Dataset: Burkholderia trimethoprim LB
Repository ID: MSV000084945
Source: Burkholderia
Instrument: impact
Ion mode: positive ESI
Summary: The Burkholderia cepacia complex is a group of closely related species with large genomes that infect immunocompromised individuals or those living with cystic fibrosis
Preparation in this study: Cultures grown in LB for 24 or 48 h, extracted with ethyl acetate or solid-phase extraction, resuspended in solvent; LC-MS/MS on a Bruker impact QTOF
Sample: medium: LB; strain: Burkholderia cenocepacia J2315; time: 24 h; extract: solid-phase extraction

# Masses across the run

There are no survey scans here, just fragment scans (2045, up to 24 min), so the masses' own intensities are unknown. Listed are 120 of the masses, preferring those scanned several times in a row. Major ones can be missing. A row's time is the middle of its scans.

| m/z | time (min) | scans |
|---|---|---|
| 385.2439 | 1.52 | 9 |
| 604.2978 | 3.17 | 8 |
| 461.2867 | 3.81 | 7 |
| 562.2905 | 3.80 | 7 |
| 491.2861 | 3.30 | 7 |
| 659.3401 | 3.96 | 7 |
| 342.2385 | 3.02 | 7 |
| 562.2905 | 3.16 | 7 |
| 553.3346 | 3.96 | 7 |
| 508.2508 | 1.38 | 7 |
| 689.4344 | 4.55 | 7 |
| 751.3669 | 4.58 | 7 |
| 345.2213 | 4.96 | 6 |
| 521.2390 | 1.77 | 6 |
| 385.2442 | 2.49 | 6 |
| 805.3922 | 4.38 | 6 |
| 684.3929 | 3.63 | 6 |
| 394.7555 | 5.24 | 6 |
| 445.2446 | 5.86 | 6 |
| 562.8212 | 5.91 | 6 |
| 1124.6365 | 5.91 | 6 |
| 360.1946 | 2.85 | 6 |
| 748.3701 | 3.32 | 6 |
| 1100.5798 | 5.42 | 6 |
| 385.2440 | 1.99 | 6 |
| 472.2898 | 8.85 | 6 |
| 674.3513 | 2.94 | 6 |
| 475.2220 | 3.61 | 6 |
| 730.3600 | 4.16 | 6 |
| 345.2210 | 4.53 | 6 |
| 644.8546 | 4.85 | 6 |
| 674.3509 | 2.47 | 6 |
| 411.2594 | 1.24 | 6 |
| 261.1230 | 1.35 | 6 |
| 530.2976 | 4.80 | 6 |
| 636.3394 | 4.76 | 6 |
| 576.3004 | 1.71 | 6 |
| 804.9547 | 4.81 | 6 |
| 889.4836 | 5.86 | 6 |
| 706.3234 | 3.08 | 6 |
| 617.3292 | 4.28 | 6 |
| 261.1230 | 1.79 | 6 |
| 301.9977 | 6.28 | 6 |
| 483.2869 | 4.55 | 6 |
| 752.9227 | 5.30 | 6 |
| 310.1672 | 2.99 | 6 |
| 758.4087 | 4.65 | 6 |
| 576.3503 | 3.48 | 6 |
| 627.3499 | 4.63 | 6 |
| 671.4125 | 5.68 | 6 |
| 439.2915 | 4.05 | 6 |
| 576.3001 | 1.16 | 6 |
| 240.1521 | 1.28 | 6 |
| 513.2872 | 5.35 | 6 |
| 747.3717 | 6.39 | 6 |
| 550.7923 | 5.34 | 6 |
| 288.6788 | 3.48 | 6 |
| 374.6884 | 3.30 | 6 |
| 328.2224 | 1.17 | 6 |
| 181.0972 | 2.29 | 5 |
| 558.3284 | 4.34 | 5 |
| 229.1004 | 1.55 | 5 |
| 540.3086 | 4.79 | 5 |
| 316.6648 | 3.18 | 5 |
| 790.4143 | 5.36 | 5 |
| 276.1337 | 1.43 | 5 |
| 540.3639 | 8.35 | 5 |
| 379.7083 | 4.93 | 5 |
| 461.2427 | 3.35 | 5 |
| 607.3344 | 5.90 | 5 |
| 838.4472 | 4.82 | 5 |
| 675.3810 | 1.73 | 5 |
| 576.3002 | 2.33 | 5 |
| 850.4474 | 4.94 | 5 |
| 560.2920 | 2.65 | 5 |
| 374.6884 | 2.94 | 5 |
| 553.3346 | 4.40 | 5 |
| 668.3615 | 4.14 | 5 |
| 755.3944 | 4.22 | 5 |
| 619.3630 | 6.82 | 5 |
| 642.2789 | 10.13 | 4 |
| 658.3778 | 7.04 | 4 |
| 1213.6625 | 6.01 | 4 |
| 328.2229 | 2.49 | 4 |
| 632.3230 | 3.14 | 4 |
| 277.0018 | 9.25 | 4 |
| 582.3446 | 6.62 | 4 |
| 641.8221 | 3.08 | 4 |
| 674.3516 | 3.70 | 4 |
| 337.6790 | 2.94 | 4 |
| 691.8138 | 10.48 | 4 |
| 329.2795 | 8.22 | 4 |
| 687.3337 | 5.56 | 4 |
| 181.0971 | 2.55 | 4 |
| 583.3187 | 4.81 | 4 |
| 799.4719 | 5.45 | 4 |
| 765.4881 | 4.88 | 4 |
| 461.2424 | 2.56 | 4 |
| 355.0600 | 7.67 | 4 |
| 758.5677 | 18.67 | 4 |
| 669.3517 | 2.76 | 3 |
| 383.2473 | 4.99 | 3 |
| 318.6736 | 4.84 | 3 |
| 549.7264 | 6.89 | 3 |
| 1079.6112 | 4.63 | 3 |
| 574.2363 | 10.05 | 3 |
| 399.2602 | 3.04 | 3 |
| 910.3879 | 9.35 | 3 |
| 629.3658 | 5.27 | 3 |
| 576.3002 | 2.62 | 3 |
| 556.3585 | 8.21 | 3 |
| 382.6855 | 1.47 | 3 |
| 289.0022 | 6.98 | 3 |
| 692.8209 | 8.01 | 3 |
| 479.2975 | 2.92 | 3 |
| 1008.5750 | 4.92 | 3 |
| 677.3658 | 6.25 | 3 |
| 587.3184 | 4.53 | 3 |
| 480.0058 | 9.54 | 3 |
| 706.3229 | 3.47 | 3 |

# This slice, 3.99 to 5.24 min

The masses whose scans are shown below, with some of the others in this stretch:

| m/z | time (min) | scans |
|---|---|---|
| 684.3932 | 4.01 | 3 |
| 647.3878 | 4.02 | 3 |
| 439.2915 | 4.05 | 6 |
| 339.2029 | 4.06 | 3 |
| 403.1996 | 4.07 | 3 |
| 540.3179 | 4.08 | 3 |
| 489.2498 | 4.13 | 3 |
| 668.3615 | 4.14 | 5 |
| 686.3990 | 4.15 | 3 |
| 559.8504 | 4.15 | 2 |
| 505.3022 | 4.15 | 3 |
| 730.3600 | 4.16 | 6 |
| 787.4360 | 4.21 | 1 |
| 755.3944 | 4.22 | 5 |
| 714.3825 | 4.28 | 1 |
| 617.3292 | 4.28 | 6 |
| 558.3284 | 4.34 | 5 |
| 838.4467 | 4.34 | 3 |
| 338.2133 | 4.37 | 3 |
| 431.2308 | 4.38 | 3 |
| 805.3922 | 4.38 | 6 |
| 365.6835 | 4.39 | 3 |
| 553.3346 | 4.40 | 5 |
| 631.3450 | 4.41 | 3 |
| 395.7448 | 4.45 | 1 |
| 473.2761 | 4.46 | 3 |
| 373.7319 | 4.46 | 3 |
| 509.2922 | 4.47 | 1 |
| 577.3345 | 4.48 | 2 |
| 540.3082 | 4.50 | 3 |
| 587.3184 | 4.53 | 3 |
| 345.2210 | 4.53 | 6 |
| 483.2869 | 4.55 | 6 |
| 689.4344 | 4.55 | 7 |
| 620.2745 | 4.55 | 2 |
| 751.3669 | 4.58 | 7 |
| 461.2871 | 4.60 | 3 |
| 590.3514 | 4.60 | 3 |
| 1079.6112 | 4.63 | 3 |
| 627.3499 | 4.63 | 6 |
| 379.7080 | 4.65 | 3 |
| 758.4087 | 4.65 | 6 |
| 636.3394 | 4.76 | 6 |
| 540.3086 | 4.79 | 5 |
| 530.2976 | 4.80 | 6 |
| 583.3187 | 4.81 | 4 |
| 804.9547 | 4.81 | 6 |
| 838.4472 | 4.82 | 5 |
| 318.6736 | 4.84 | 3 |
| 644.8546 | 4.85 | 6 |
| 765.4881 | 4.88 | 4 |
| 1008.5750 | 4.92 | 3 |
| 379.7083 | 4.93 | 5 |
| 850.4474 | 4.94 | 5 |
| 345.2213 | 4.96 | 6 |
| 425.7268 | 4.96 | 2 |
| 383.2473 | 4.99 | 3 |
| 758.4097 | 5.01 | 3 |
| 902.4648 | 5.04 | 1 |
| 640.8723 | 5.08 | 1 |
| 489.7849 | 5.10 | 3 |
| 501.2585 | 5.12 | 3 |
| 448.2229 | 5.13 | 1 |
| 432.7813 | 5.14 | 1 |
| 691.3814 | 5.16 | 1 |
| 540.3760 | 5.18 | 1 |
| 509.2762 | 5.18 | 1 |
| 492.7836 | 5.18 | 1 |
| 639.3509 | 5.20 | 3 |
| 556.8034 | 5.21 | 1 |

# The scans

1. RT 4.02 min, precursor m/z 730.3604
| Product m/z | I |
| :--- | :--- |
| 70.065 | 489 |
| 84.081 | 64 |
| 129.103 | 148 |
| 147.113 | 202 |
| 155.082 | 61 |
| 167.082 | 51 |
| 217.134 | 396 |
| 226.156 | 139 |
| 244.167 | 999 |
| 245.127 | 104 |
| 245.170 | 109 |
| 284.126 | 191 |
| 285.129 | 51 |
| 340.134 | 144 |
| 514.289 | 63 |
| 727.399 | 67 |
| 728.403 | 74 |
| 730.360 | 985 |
Ion C35H52N7O8S+, likely [M+H]+ of C35H51N7O8S; structure open.
Structure candidates for C35H51N7O8S [M+H]+, most likely first:
- CSCCC(NC(=O)C1CCC(=O)N1)C(=O)N1CCCC1C(=O)NC(Cc1ccccc1)C(=O)N1CCCC1C(=O)NC(CCCCN)C(=O)O (in silico) (21%)
- none of these (79%)

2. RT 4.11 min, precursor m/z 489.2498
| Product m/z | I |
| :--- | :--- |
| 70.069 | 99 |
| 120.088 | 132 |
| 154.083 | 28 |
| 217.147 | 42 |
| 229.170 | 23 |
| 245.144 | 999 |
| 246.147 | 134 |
Composition C28H33N4O4+; not identified further. A better scan would help confirm this. Some main peaks are unassigned, so the spectrum may be mixed.

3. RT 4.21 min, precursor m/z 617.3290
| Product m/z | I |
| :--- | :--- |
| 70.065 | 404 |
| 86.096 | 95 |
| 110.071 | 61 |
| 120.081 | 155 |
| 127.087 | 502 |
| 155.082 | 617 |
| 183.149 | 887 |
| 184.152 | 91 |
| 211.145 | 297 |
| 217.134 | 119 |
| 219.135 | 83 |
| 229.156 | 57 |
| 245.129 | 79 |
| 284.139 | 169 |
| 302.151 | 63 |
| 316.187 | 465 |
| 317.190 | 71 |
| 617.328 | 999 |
Ion C30H45N6O8+, likely [M+H]+ of C30H44N6O8; structure open. Class: Polypeptides.
Structure candidates for C30H44N6O8 [M+H]+, most likely first:
- CC(C)CC(NC(=O)C1CCCN1C(=O)C(Cc1ccccc1)NC(=O)C1CCCN1C(=O)CN)C(=O)NC(CO)C(=O)O (in silico) (8%)
- CCC(C)C(NC(=O)C1CCCN1C(=O)C(Cc1ccccc1)NC(=O)C1CCCN1C(=O)CN)C(=O)NC(CO)C(=O)O (in silico) (8%)
- none of these (84%)

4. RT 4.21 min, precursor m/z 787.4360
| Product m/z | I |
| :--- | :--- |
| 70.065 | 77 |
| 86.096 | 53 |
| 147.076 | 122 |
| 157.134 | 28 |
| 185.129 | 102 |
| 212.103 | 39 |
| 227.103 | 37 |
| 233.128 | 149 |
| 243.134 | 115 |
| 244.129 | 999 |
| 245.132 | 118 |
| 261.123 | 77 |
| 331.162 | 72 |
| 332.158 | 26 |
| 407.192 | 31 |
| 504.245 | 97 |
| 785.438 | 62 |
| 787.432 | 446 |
Best ion formula, uncertain: C38H59N8O10+.

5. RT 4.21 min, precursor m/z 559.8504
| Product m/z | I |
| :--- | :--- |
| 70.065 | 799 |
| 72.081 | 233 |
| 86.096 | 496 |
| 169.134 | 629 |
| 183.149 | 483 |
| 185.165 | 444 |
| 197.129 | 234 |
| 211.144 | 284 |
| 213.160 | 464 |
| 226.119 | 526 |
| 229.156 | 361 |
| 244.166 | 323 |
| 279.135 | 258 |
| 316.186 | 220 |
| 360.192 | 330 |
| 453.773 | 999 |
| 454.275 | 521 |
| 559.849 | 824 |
Low-mass fragments fit 169.134 C9H17N2O+, 86.096 C5H12N+, 72.081 C4H10N+, 70.065 C4H8N+. Commonly read as 86.096 (leucine or isoleucine immonium), 70.065 (proline immonium), though other structures fit.

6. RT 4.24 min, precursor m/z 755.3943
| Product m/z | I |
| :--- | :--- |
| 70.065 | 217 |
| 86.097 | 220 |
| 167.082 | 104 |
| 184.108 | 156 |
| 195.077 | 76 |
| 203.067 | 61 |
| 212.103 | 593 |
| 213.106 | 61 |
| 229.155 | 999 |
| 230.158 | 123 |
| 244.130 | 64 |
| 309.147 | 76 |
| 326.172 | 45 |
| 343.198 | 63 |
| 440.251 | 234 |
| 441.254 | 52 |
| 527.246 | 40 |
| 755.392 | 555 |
Ion C33H55N8O12+, likely [M+H]+ of C33H54N8O12; structure open.

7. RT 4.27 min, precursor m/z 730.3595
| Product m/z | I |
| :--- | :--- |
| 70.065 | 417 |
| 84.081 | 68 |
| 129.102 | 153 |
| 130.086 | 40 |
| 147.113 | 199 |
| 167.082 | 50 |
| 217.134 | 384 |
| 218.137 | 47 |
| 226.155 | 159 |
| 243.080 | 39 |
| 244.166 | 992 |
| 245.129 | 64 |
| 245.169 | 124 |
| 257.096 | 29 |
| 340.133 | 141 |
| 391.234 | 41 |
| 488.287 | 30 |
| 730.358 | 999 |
Ion C35H52N7O8S+, likely [M+H]+ of C35H51N7O8S; structure open. Class: Carboxylic acids and derivatives.

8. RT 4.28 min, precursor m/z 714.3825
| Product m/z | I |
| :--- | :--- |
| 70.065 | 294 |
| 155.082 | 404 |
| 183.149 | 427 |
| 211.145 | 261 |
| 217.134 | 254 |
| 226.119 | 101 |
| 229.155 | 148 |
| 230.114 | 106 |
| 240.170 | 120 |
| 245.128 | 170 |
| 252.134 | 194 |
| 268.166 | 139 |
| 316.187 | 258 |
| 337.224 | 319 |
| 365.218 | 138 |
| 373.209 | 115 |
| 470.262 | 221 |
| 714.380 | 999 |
Ion C35H52N7O9+, likely [M+H]+ of C35H51N7O9; structure open. A better scan would help confirm this.

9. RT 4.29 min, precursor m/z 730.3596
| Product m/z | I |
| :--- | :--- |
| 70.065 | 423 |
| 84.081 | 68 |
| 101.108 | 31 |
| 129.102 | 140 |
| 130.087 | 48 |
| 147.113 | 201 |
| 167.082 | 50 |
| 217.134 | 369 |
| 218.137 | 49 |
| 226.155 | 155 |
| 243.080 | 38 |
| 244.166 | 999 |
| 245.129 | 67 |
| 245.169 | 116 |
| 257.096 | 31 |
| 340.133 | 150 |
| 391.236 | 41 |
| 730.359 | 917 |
Ion C35H52N7O8S+, likely [M+H]+ of C35H51N7O8S; structure open. Class: Carboxylic acids and derivatives.

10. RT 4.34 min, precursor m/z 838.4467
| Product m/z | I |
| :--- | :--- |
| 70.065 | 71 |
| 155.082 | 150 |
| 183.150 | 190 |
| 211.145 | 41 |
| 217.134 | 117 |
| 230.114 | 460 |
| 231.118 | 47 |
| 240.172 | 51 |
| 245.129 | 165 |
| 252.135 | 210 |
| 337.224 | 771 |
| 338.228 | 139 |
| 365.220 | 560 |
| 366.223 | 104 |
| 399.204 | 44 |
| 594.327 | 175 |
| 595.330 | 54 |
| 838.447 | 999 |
Ion C41H60N9O10+, likely [M+H]+ of C41H59N9O10; structure open.
Structure candidates for C41H59N9O10 [M+H]+, most likely first:
- CCC(C)C(NC(=O)C1CCCN1C(=O)CNC(=O)C1CCCN1C(=O)C(Cc1ccccc1)NC(=O)C1CCCN1)C(=O)N1CCCC1C(=O)NC(CC(N)=O)C(=O)O (43%)
- CC(C)CC(NC(=O)C1CCCN1C(=O)CNC(=O)C1CCCN1C(=O)C(Cc1ccccc1)NC(=O)C1CCCN1)C(=O)N1CCCC1C(=O)NC(CC(N)=O)C(=O)O (in silico) (3%)
- none of these (54%)

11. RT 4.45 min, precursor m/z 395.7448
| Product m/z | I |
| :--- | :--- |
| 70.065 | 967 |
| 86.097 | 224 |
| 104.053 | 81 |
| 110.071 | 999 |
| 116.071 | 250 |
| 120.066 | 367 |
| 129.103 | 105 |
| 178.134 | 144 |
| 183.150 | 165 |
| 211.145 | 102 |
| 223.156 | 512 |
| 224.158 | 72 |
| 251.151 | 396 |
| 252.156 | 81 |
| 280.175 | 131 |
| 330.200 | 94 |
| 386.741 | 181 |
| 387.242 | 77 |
Low-mass fragments fit 120.066 C4H10NO3+, 116.071 C5H10NO2+, 110.071 C5H8N3+, 86.097 C5H12N+, 70.065 C4H8N+. Commonly read as 110.071 (histidine immonium), 86.097 (leucine or isoleucine immonium), 70.065 (proline immonium), though other structures fit.

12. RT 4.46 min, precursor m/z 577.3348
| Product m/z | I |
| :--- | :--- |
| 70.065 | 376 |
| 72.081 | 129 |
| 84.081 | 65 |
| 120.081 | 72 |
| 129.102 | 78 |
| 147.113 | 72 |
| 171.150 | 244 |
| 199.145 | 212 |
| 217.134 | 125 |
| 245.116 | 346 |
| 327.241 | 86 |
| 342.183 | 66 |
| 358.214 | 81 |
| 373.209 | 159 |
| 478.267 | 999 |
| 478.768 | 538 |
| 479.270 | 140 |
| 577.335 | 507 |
Low-mass fragments fit 171.150 C9H19N2O+, 129.102 C6H13N2O+, 120.081 C8H10N+, 72.081 C4H10N+, 70.065 C4H8N+. Commonly read as 70.065 (proline immonium), though other structures fit.

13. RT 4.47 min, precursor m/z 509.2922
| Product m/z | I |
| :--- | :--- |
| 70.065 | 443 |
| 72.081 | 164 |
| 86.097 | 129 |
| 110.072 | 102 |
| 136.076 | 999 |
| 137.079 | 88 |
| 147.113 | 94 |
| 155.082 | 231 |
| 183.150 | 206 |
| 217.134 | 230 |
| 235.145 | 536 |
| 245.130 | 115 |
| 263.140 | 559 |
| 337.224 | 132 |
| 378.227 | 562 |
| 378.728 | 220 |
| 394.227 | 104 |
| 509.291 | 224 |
Low-mass fragments fit 155.082 C7H11N2O2+, 136.076 C8H10NO+, 110.072 C5H8N3+, 72.081 C4H10N+, 70.065 C4H8N+. Commonly read as 136.076 (tyrosine immonium), 70.065 (proline immonium), though other structures fit.

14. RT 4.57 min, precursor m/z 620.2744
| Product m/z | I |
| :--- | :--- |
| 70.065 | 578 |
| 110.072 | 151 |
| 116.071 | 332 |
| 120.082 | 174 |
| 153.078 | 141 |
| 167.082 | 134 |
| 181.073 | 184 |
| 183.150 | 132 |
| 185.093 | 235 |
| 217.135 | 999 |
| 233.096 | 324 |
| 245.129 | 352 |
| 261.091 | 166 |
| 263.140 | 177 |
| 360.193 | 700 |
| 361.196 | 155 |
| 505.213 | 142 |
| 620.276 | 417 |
Ion C29H42N5O8S+, likely [M+H]+ of C29H41N5O8S; structure open. Class: Polypeptides.
Structure candidates for C29H41N5O8S [M+H]+, most likely first:
- CSCCC(NC(=O)C(N)CCC(=O)O)C(=O)N1CCCC1C(=O)NC(Cc1ccccc1)C(=O)N1CCCC1C(=O)O (in silico) (22%)
- none of these (78%)

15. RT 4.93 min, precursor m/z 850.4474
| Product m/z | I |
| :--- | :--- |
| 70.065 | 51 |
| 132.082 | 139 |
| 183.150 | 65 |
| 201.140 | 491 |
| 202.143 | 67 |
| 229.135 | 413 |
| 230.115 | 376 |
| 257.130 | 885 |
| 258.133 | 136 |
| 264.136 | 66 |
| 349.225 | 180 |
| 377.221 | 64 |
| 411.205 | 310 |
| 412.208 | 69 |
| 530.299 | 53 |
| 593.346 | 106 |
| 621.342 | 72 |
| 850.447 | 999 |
Best ion formula, uncertain: C42H60N9O10+.

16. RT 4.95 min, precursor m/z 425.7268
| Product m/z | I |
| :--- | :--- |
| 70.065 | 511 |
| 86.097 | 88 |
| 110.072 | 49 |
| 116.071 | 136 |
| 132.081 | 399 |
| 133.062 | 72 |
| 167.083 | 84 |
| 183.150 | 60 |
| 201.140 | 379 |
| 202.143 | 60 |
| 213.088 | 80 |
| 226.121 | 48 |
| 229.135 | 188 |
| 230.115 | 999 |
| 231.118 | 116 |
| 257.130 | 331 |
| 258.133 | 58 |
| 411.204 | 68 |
Low-mass fragments fit 132.081 C9H10N+, 116.071 C5H10NO2+, 86.097 C5H12N+, 70.065 C4H8N+. Commonly read as 70.065 (proline immonium), though other structures fit.

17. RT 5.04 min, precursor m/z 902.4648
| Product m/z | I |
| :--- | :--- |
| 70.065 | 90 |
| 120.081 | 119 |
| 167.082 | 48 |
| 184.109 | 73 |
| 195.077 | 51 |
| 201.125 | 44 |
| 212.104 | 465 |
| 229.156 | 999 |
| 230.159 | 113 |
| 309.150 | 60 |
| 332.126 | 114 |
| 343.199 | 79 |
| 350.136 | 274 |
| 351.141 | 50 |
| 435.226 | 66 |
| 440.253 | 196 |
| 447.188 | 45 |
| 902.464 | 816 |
[M+H]+ of C42H63N9O13; a weak lead is CCC(C)C(NC(=O)C1CCCN1C(=O)C(CC(N)=O)NC(=O)C1CCCN1C(=O)C(NC(=O)C(CC(=O)O)NC(=O)C(CO)NC(=O)C(N)Cc1ccccc1)C(C)CC)C(=O)O or something close to it. Class: Peptidomimetics.
Structure candidates for C42H63N9O13 [M+H]+, most likely first:
- CCC(C)C(NC(=O)C1CCCN1C(=O)C(CC(N)=O)NC(=O)C1CCCN1C(=O)C(NC(=O)C(CC(=O)O)NC(=O)C(CO)NC(=O)C(N)Cc1ccccc1)C(C)CC)C(=O)O (15%)
- none of these (85%)

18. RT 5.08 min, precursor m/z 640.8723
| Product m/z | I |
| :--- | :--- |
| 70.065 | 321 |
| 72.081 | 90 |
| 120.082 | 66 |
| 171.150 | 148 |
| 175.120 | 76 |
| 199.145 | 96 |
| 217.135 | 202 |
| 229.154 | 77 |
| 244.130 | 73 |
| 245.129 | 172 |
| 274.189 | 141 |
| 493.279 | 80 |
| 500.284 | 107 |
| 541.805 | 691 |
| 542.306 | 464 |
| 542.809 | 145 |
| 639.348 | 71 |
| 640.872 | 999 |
Low-mass fragments fit 72.081 C4H10N+, 70.065 C4H8N+. Commonly read as 70.065 (proline immonium), though other structures fit.

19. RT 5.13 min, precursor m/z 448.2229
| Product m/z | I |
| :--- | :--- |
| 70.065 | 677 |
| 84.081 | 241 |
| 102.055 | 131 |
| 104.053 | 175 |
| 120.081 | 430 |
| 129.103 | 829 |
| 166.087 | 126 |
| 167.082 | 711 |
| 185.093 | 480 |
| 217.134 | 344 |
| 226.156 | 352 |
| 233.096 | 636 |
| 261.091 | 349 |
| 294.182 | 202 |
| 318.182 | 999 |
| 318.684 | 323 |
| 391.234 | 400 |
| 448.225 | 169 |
Low-mass fragments fit 129.103 C6H13N2O+, 120.081 C8H10N+, 102.055 C4H8NO2+, 84.081 C5H10N+, 70.065 C4H8N+. Commonly read as 120.081 (phenylalanine immonium), 84.081 (lysine or pipecolate immonium), 70.065 (proline immonium), though other structures fit.

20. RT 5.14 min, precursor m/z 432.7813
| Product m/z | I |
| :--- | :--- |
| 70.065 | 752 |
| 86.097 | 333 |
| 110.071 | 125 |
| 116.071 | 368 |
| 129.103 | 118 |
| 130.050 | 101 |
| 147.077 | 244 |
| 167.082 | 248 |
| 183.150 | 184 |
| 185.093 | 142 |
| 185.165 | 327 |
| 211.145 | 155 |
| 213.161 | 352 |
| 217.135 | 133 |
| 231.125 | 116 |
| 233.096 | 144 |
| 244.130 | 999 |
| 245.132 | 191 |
Low-mass fragments fit 167.082 C8H11N2O2+, 116.071 C5H10NO2+, 110.071 C5H8N3+, 86.097 C5H12N+, 70.065 C4H8N+. Commonly read as 86.097 (leucine or isoleucine immonium), 70.065 (proline immonium), though other structures fit.

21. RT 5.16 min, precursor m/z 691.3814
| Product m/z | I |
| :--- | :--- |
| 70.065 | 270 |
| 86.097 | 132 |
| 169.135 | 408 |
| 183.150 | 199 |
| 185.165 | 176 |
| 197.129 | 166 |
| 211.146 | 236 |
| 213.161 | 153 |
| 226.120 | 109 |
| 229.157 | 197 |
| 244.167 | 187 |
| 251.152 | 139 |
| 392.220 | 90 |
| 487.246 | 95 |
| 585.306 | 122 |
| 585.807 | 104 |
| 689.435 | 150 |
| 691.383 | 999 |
Low-mass fragments fit 86.097 C5H12N+, 70.065 C4H8N+. Commonly read as 86.097 (leucine or isoleucine immonium), 70.065 (proline immonium), though other structures fit.

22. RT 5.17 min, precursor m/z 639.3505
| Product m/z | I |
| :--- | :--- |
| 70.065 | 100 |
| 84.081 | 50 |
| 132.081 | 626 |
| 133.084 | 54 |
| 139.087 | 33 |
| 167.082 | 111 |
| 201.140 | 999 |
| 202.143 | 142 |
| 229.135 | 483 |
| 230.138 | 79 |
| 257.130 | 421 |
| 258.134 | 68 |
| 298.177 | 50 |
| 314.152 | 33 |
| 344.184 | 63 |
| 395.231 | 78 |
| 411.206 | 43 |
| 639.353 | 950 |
Ion C33H47N6O7+, likely [M+H]+ of C33H46N6O7; structure open.

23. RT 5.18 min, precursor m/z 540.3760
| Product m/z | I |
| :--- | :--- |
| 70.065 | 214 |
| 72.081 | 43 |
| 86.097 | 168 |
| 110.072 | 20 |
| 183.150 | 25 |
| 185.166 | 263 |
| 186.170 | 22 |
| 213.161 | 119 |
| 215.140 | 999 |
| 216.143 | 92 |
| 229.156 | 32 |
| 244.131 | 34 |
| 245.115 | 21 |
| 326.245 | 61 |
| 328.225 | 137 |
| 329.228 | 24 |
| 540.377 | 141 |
Ion C27H50N5O6+, likely [M+H]+ of C27H49N5O6; structure open.

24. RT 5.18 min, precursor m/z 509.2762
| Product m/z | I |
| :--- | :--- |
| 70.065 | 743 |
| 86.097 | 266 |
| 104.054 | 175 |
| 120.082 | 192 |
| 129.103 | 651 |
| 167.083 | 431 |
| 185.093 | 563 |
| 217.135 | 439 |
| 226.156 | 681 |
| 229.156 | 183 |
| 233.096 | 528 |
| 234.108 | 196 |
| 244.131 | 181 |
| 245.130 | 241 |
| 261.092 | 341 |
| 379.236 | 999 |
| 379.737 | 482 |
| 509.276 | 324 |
Low-mass fragments fit 129.103 C6H13N2O+, 86.097 C5H12N+, 70.065 C4H8N+. Commonly read as 86.097 (leucine or isoleucine immonium), 70.065 (proline immonium), though other structures fit.

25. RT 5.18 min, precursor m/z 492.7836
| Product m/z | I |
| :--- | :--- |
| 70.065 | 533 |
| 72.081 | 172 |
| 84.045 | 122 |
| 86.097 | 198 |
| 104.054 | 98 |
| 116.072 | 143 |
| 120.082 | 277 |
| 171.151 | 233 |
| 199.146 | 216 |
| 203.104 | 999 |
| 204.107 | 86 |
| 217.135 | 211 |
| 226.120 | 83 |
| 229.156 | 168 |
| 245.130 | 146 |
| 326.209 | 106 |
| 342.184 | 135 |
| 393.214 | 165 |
Low-mass fragments fit 86.097 C5H12N+, 72.081 C4H10N+, 70.065 C4H8N+. Commonly read as 86.097 (leucine or isoleucine immonium), 70.065 (proline immonium), though other structures fit.

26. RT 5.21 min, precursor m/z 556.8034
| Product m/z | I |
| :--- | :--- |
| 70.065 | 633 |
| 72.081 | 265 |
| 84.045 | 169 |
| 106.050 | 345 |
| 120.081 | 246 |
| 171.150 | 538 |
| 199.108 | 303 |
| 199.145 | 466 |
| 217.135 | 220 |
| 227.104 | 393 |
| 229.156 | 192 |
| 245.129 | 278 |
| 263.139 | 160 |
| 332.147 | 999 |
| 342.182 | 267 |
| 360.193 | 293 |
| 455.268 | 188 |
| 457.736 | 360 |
Low-mass fragments fit 171.150 C9H19N2O+, 120.081 C8H10N+, 106.050 C3H8NO3+, 72.081 C4H10N+, 70.065 C4H8N+. Commonly read as 120.081 (phenylalanine immonium), 70.065 (proline immonium), though other structures fit.

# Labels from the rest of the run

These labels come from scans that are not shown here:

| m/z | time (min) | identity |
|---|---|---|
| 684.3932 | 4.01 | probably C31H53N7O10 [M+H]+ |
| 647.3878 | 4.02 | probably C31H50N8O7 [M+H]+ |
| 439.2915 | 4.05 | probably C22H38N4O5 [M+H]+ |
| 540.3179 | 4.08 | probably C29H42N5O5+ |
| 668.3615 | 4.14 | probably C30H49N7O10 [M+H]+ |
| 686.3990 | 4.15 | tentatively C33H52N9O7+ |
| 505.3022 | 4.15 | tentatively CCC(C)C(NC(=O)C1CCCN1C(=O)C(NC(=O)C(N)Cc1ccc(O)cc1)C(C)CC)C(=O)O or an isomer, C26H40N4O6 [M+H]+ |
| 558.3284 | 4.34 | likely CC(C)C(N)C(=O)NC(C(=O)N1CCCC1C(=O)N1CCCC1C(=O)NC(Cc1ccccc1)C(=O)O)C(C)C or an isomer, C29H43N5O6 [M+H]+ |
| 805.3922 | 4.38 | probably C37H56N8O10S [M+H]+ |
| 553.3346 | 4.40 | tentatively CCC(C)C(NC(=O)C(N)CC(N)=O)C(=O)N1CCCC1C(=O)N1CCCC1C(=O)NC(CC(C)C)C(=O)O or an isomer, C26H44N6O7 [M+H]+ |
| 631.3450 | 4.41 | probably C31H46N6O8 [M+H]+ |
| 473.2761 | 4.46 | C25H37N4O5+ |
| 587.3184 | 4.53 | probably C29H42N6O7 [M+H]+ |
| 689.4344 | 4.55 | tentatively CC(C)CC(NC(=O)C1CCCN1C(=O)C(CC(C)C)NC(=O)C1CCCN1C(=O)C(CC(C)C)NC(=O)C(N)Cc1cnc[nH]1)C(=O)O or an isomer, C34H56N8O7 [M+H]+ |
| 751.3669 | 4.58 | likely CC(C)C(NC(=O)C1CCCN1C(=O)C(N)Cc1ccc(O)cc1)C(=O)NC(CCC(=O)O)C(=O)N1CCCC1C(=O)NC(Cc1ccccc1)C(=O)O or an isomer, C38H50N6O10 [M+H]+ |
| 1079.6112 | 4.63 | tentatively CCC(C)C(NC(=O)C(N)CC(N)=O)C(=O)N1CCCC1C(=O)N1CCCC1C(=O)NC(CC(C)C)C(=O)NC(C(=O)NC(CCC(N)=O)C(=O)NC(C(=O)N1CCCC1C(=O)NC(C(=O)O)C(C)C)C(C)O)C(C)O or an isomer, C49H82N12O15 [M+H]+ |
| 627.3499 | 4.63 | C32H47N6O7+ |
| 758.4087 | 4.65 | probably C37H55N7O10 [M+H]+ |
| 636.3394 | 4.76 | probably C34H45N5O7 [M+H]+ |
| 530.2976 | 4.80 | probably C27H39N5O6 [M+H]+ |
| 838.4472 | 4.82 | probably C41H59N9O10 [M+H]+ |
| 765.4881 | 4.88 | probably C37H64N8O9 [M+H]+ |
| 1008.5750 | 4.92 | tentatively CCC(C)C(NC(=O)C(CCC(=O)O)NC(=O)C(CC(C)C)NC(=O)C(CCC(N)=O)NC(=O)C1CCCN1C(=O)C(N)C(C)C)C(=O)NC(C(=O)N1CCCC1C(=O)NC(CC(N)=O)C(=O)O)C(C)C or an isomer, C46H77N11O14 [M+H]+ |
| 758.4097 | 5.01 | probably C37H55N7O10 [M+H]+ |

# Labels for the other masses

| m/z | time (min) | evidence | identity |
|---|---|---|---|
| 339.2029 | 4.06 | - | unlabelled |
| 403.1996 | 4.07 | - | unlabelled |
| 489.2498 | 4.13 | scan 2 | probably C28H33N4O4+ (the spectrum may be mixed) |
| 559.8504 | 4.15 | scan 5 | unlabelled |
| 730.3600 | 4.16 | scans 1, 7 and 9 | probably C35H51N7O8S [M+H]+ |
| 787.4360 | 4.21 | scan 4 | tentatively C38H59N8O10+ |
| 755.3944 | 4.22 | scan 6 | probably C33H54N8O12 [M+H]+ |
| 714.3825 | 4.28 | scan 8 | probably C35H51N7O9 [M+H]+ |
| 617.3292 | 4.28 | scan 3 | probably C30H44N6O8 [M+H]+ |
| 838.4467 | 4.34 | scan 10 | probably C41H59N9O10 [M+H]+ |
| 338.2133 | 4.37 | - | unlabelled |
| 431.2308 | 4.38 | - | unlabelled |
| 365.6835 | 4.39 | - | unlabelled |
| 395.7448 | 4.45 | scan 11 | unlabelled |
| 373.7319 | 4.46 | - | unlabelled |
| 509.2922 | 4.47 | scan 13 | unlabelled |
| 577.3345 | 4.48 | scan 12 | unlabelled |
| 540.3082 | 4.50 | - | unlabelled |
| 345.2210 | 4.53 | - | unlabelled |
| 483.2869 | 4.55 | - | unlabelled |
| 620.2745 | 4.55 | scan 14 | probably C29H41N5O8S [M+H]+ |
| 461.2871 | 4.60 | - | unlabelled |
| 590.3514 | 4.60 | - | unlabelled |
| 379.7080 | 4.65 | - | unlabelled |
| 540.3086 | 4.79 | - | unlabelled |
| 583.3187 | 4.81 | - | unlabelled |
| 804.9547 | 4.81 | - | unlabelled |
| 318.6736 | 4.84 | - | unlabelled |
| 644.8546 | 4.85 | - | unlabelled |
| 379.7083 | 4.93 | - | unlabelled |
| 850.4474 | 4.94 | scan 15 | tentatively C42H60N9O10+ |
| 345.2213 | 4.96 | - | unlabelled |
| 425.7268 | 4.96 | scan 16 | unlabelled |
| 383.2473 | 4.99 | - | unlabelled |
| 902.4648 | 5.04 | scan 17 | tentatively CCC(C)C(NC(=O)C1CCCN1C(=O)C(CC(N)=O)NC(=O)C1CCCN1C(=O)C(NC(=O)C(CC(=O)O)NC(=O)C(CO)NC(=O)C(N)Cc1ccccc1)C(C)CC)C(=O)O or an isomer, C42H63N9O13 [M+H]+ |
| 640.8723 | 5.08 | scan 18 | unlabelled |
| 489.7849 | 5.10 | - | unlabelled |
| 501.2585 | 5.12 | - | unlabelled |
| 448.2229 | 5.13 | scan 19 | unlabelled |
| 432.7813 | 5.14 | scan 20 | unlabelled |
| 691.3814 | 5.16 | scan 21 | unlabelled |
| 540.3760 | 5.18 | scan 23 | probably C27H49N5O6 [M+H]+ |
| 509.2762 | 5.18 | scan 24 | unlabelled |
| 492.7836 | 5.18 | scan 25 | unlabelled |
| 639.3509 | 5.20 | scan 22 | probably C33H46N6O7 [M+H]+ |
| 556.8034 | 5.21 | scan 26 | unlabelled |